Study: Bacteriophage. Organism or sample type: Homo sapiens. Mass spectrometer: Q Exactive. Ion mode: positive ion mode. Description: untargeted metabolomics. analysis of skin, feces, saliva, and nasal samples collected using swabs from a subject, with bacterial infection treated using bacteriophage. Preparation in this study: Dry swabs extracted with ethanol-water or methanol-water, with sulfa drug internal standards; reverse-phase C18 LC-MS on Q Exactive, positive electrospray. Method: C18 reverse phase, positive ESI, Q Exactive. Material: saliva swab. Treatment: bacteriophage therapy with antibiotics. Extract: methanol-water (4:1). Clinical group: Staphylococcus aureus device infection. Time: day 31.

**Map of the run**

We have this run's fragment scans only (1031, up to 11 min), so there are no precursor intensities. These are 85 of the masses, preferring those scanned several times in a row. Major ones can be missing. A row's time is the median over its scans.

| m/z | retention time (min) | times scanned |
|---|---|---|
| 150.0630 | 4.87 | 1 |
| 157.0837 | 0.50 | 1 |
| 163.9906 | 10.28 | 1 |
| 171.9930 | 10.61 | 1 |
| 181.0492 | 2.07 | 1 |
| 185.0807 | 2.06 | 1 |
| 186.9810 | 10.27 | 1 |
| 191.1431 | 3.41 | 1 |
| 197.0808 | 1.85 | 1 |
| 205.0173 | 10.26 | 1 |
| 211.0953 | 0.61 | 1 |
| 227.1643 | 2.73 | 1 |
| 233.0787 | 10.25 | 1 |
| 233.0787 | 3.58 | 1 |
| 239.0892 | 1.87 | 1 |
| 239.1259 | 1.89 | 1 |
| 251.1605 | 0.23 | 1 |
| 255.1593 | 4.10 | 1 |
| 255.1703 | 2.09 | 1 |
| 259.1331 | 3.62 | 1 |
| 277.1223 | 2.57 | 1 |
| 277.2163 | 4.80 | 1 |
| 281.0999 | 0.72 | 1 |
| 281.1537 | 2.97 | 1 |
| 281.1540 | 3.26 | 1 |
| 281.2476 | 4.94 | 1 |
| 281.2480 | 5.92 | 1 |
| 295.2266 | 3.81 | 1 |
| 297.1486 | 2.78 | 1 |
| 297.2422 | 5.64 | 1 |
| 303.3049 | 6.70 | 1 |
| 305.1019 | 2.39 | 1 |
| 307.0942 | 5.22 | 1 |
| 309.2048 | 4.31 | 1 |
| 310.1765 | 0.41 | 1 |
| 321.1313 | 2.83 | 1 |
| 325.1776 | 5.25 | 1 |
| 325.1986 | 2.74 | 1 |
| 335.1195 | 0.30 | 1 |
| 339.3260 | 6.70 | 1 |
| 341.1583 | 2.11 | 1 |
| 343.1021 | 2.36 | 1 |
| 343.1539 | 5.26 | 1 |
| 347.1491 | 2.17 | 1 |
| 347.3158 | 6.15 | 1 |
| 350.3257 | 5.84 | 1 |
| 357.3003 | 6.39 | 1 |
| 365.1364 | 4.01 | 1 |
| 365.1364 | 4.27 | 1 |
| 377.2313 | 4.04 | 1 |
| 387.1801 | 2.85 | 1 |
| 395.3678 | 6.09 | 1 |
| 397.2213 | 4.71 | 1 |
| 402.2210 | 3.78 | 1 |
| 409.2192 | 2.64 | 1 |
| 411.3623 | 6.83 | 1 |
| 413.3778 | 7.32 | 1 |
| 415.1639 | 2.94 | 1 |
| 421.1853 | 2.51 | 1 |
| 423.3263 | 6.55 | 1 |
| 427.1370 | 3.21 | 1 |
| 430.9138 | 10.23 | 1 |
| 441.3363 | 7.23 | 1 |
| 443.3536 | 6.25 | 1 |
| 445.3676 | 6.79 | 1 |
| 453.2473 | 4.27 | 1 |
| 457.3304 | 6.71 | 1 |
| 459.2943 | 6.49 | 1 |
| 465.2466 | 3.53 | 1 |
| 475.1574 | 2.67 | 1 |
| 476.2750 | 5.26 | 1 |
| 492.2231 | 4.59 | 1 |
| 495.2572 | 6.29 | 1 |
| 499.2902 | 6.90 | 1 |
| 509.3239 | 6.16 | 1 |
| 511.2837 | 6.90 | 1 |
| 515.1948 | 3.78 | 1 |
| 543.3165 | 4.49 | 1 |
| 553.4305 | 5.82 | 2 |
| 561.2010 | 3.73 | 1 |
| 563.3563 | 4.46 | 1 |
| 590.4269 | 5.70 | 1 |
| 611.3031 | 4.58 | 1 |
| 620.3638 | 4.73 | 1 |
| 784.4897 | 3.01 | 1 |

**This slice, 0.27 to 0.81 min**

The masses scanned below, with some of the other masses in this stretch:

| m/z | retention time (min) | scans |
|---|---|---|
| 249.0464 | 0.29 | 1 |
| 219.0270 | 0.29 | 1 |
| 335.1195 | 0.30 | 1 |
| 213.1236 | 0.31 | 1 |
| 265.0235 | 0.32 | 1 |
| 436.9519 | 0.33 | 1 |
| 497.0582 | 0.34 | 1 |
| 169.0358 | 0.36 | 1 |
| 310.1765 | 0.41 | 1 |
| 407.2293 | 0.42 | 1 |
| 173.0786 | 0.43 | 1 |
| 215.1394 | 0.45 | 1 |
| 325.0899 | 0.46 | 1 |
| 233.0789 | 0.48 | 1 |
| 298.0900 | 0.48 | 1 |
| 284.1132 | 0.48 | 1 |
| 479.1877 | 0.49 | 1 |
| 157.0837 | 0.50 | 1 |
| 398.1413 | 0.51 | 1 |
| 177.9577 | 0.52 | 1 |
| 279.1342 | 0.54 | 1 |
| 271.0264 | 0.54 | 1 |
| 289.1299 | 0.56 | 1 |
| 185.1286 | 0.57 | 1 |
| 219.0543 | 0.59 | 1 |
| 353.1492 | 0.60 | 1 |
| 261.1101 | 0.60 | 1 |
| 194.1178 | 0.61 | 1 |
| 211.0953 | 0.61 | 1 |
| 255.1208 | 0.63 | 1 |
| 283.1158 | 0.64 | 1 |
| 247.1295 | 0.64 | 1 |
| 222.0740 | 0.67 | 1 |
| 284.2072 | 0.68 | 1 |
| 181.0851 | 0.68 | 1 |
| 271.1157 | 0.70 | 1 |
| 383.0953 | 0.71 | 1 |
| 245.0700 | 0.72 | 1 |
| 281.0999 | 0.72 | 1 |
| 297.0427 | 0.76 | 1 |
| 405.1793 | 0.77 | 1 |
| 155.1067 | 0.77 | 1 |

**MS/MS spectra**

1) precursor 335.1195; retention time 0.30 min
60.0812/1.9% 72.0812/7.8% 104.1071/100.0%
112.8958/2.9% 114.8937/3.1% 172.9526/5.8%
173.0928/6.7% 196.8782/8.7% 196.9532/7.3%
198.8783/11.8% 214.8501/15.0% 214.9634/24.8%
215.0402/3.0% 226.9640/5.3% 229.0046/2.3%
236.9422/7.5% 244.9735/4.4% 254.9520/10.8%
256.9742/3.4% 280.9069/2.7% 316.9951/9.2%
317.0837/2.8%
By mass alone: 173.0928 C7H13N2O3+, 104.1071 C5H14NO+, 72.0812 C4H10N+. Commonly read as 104.1071 (choline), though other structures fit. No formula scored well. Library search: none.

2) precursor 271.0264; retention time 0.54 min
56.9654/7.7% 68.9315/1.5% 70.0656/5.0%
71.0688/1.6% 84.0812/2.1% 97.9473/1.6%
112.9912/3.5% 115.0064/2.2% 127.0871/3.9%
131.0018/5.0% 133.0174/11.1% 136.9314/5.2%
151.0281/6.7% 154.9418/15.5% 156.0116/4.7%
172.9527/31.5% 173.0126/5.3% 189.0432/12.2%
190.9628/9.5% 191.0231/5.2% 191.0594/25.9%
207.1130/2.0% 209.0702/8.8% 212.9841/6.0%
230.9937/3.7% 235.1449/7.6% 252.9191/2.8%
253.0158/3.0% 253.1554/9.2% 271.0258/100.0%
Losses from the precursor: HPO3 to 191.0594. By mass alone: 70.0656 C4H8N+. Commonly read as 70.0656 (proline immonium), though other structures fit. No formula scored well. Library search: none.

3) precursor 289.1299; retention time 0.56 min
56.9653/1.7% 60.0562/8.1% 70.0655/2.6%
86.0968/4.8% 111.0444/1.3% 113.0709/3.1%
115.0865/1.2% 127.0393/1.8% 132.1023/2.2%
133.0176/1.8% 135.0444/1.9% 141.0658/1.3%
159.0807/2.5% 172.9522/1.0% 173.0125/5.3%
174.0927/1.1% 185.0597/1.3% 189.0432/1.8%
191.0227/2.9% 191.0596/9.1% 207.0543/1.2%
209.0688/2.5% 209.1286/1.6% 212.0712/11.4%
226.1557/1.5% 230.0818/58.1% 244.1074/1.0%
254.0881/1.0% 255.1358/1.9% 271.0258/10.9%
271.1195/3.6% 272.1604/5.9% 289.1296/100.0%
Best ion formula, uncertain: C14H17N4O3+.
Peaks:
  70.0655 C4H8N+
  86.0968 C5H12N+
  113.0709 C5H9N2O+
  159.0807 C11H11O+
  191.0596 C13H7N2+
  212.0712 C13H10NO2+
  230.0818 C13H12NO3+
  271.1195 C14H15N4O2+
  289.1296 precursor

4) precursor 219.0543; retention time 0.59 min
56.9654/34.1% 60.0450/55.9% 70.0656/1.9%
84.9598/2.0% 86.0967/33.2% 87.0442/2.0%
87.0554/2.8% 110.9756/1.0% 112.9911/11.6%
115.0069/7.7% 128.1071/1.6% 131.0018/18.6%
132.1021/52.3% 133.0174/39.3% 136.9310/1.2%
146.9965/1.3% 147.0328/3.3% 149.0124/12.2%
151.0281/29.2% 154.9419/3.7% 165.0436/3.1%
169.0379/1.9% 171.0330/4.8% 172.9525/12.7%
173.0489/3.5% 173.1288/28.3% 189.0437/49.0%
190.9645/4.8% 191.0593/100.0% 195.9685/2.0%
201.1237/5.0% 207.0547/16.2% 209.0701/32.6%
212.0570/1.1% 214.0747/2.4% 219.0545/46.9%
Reads as calcium adduct ion (CaC7H15O5+).

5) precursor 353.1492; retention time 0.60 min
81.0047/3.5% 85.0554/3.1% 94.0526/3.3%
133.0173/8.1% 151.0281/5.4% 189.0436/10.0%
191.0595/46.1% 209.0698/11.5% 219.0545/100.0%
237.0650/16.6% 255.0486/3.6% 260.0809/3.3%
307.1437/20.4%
Losses from the precursor: CH2O2 to 307.1437. Candidate ion formulas, none certain: C16H27NaO5P+, score 0.43; C12H25N4O6S+, score 0.30. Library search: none.

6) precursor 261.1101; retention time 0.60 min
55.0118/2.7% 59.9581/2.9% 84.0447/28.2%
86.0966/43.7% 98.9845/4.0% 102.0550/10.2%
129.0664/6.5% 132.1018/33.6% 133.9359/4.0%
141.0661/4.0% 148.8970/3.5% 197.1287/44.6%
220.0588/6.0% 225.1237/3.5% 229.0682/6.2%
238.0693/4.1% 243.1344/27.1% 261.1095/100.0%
By mass alone: 141.0661 C6H9N2O2+, 132.1018 C6H14NO2+, 129.0664 C5H9N2O2+, 102.0550 C4H8NO2+, 86.0966 C5H12N+, 84.0447 C4H6NO+. Commonly read as 86.0966 (leucine or isoleucine immonium), 84.0447 (glutamate or glutamine fragment), though other structures fit. No formula scored well. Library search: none.

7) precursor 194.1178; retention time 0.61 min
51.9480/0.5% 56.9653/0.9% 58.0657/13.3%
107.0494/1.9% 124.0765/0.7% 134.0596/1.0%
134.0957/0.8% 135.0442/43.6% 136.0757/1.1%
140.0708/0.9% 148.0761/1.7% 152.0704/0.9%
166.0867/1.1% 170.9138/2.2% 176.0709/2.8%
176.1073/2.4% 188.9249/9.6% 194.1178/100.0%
[M]+ of C11H16NO2; a weak lead is (4-carboxyphenyl)methyl-trimethylazanium, C[N+](C)(C)Cc1ccc(C(=O)O)cc1 or something close to it.
Chance of each structure for C11H16NO2 [M]+:
  (4-carboxyphenyl)methyl-trimethylazanium, C[N+](C)(C)Cc1ccc(C(=O)O)cc1, p=0.49
  (3-carboxyphenyl)methyl-trimethylazanium, C[N+](C)(C)Cc1cccc(C(=O)O)c1, p=0.06
  not listed, p=0.45
Peaks:
  58.0657 C3H8N+
  107.0494 C7H7O+
  135.0442 C8H7O2+
  176.1073 C11H14NO+
  194.1178 precursor

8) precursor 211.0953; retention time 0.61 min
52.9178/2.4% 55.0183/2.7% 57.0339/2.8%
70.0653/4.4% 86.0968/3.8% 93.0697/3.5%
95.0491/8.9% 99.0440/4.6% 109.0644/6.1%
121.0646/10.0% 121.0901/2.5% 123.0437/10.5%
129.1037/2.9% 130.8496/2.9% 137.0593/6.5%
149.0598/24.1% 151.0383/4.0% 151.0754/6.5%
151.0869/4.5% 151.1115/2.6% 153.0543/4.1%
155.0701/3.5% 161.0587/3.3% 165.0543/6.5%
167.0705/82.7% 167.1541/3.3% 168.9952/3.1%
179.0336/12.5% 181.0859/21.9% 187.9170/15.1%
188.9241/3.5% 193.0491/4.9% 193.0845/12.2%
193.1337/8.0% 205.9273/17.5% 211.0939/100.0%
Losses from the precursor: H2O to 193.0845, CH2O to 181.0859. By mass alone: 151.0869 C8H11N2O+, 123.0437 C7H7O2+, 121.0646 C8H9O+, 99.0440 C5H7O2+, 95.0491 C6H7O+, 70.0653 C4H8N+. No formula scored well. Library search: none.

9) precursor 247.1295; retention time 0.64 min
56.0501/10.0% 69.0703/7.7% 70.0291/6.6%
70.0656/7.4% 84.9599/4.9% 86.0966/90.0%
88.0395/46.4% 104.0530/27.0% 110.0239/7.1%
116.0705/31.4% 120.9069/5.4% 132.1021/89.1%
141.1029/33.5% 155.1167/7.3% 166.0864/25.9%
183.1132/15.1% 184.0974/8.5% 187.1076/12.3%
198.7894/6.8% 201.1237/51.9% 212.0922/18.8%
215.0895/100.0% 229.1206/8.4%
Ion C10H19N2O5+, likely [M+H]+ of C10H18N2O5; structure open. Likely class: Carboxylic acids and derivatives.
Chance of each structure for C10H18N2O5 [M+H]+:
  Asp-Ile, CCC(C)C(NC(=O)C(N)CC(=O)O)C(=O)O, p=0.16
  aspartylleucine, CC(C)CC(NC(=O)C(N)CC(=O)O)C(=O)O, p=0.10
  not listed, p=0.74
Peaks:
  56.0501 C3H6N+
  69.0703 C5H9+
  70.0291 C3H4NO+
  70.0656 C4H8N+
  86.0966 C5H12N+
  88.0395 C3H6NO2+
  110.0239 C5H4NO2+
  116.0705 C5H10NO2+
  132.1021 C6H14NO2+
  141.1029 C7H13N2O+
  166.0864 C9H12NO2+
  183.1132 C9H15N2O2+
  184.0974 C9H14NO3+
  187.1076 C8H15N2O3+
  201.1237 C9H17N2O3+
  212.0922 C10H14NO4+

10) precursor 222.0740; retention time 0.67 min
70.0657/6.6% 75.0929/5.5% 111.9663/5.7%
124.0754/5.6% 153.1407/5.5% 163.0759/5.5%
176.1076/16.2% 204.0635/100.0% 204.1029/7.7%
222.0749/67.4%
Losses from the precursor: H2O to 204.0635. By mass alone: 124.0754 C7H10NO+, 70.0657 C4H8N+. Candidate ion formulas, none certain: C9H13NNaO4+, score 0.19. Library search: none.

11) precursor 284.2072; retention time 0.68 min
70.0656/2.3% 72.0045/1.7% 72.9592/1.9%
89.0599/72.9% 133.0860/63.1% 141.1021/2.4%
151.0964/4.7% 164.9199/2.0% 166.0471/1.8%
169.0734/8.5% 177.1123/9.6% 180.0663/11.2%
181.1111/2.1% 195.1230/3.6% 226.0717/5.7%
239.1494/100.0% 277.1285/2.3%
[M+NH4]+ of C12H26O6; best candidate, uncertain: 3,6,9,12,15-Pentaoxaheptadecan-1-ol, CCOCCOCCOCCOCCOCCO. Likely class: Organooxygen compounds.
Chance of each structure for C12H26O6 [M+NH4]+:
  3,6,9,12,15-Pentaoxaheptadecan-1-ol, CCOCCOCCOCCOCCOCCO, p=0.53
  not listed, p=0.47
Peaks:
  89.0599 C4H9O2+
  133.0860 C6H13O3+
  151.0964 C6H15O4+
  239.1494 C10H23O6+

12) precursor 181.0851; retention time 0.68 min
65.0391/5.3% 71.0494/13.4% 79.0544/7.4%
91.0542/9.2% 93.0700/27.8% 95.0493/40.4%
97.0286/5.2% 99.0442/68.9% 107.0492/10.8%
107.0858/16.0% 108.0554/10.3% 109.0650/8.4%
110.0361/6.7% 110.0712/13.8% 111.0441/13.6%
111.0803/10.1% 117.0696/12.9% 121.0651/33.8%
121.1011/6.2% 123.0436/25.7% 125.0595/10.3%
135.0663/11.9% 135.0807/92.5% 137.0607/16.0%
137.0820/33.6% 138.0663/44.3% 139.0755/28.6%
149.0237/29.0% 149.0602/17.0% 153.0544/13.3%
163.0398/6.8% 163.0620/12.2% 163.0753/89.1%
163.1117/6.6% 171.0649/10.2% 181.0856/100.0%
Ion C10H13O3+, likely [M+H]+ of C10H12O3; structure open.
Chance of each structure for C10H12O3 [M+H]+:
  Coniferyl alcohol, COc1cc(C=CCO)ccc1O, p=0.05
  not listed, p=0.95
Peaks:
  65.0391 C5H5+
  71.0494 C4H7O+
  79.0544 C6H7+
  91.0542 C7H7+
  93.0700 C7H9+
  95.0493 C6H7O+
  97.0286 C5H5O2+
  99.0442 C5H7O2+
  107.0492 C7H7O+
  107.0858 C8H11+
  109.0650 C7H9O+
  111.0441 C6H7O2+
  111.0803 C7H11O+
  117.0696 C9H9+
  121.0651 C8H9O+
  123.0436 C7H7O2+
  125.0595 C7H9O2+
  135.0807 C9H11O+
  137.0607 C8H9O2+
  139.0755 C8H11O2+
  149.0602 C9H9O2+
  153.0544 C8H9O3+
  163.0753 C10H11O2+
  181.0856 precursor

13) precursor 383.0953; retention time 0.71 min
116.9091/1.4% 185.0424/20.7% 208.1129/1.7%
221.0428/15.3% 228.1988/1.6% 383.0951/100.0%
Ion C15H20NaO10+, likely [M+Na]+ of C15H20O10; structure open.
Chance of each structure for C15H20O10 [M+Na]+:
  COc1cc(C(=O)OC2OC(CO)C(O)C(O)C2O)cc(O)c1OC, p=0.09
  Benzoic acid + 1O, 2MeO, O-Hex, COc1cc(C(=O)OC2OC(CO)C(O)C(O)C2O)cc(OC)c1O, p=0.08
  Glucosyringic acid, COc1cc(C(=O)O)cc(OC)c1OC1OC(CO)C(O)C(O)C1O, p=0.08
  COc1cc(C(=O)O)c(OC)cc1OC1OC(CO)C(O)C(O)C1O (in silico), p=0.03
  not listed, p=0.72
Peaks:
  185.0424 C6H10NaO5+
  221.0428 C9H10NaO5+
  383.0951 precursor

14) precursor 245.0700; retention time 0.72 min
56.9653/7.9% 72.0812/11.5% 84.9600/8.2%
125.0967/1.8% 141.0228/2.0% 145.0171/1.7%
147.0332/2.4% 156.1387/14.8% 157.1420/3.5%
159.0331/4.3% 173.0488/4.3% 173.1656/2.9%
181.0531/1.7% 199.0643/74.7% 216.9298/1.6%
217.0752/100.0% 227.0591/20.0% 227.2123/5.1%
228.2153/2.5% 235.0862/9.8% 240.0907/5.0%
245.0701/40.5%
Reads as metal adduct ion.

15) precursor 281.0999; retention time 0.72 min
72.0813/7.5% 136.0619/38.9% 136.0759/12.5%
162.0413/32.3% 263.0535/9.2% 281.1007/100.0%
Best ion formula, uncertain: C10H13N6O4+.
Chance of each structure for C10H12N6O4 [M+H]+:
  3-hydroxy-2-(7H-purin-6-ylcarbamoylamino)butanoic acid, CC(O)C(NC(=O)Nc1ncnc2nc[nH]c12)C(=O)O, p=0.42
  not listed, p=0.58
Peaks:
  72.0813 C4H10N+
  136.0619 C5H6N5+
  162.0413 C6H4N5O+
  281.1007 precursor

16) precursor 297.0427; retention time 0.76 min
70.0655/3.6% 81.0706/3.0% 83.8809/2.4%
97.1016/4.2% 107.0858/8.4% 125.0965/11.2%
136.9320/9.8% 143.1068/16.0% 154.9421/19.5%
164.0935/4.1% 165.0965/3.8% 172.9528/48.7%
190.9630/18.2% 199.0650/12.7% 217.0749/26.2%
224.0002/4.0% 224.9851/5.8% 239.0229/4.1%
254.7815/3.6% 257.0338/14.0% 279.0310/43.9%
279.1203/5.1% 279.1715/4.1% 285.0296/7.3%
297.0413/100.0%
Losses from the precursor: H3PO4 to 199.0650. By mass alone: 107.0858 C8H11+, 70.0655 C4H8N+. No formula scored well. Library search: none.

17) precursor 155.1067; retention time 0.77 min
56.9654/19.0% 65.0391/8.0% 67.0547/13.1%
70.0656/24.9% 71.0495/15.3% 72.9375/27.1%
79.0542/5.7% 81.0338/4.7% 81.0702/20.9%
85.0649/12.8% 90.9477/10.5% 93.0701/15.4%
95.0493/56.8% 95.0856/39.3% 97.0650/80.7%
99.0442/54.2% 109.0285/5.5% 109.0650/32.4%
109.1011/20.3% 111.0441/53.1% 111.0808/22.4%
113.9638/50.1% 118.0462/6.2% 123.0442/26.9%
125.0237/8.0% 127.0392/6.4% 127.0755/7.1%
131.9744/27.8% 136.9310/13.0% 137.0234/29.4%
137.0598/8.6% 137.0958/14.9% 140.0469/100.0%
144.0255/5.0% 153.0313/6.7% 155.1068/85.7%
Losses from the precursor: CH2O2 to 109.1011, C2H6O to 109.0650, C4H8 to 99.0442, C2H4O2 to 95.0856. By mass alone: 137.0958 C9H13O+, 127.0755 C7H11O2+, 111.0808 C7H11O+, 111.0441 C6H7O2+, 109.1011 C8H13+, 109.0650 C7H9O+, 99.0442 C5H7O2+, 97.0650 C6H9O+, 95.0856 C7H11+, 95.0493 C6H7O+, 93.0701 C7H9+, 85.0649 C5H9O+, 81.0702 C6H9+, 79.0542 C6H7+, 71.0495 C4H7O+, 67.0547 C5H7+, 65.0391 C5H5+. No formula scored well. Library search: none.

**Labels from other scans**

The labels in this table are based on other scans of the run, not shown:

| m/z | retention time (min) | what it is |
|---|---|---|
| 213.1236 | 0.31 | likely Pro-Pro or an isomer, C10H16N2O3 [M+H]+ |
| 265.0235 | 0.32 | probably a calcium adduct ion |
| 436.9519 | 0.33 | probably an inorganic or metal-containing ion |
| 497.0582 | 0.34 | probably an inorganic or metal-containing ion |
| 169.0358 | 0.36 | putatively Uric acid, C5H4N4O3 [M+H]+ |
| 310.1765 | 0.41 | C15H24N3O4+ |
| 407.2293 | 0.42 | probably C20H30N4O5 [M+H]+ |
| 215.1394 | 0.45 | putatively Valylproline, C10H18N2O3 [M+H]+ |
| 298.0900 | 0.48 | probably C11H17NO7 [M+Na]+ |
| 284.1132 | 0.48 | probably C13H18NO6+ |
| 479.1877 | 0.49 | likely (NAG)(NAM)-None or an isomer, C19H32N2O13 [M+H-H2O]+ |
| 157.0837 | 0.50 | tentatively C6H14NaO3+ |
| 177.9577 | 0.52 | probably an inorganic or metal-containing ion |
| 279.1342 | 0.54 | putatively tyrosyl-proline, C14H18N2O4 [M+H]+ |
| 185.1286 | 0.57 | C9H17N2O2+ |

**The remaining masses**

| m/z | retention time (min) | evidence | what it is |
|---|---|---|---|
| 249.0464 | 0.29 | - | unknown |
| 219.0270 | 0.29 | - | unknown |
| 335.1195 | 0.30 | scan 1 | unknown |
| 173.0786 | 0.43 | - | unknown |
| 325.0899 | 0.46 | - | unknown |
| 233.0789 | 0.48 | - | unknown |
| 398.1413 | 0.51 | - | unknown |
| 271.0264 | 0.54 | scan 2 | unknown |
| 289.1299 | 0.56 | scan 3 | tentatively C14H17N4O3+ |
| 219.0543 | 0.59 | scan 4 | probably a calcium adduct ion |
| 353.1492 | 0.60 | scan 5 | unknown |
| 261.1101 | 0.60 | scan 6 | unknown |
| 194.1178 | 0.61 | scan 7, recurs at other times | tentatively (4-carboxyphenyl)methyl-trimethylazanium or an isomer, C11H16NO2 [M]+, usually a lab contaminant (perhaps background, or a peak's tail) |
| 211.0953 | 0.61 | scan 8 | unknown |
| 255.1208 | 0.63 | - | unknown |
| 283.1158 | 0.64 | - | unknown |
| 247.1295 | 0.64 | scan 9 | probably C10H18N2O5 [M+H]+ |
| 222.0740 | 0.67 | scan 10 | unknown |
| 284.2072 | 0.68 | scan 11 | tentatively 3,6,9,12,15-Pentaoxaheptadecan-1-ol, C12H26O6 [M+NH4]+, usually a lab contaminant |
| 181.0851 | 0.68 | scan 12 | probably C10H12O3 [M+H]+ |
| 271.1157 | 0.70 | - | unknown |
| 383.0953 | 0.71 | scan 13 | probably C15H20O10 [M+Na]+ |
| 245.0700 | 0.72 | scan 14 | probably a metal adduct ion |
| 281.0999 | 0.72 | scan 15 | tentatively C10H13N6O4+ |
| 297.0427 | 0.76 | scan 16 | unknown |
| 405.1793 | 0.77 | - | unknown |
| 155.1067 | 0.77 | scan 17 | unknown |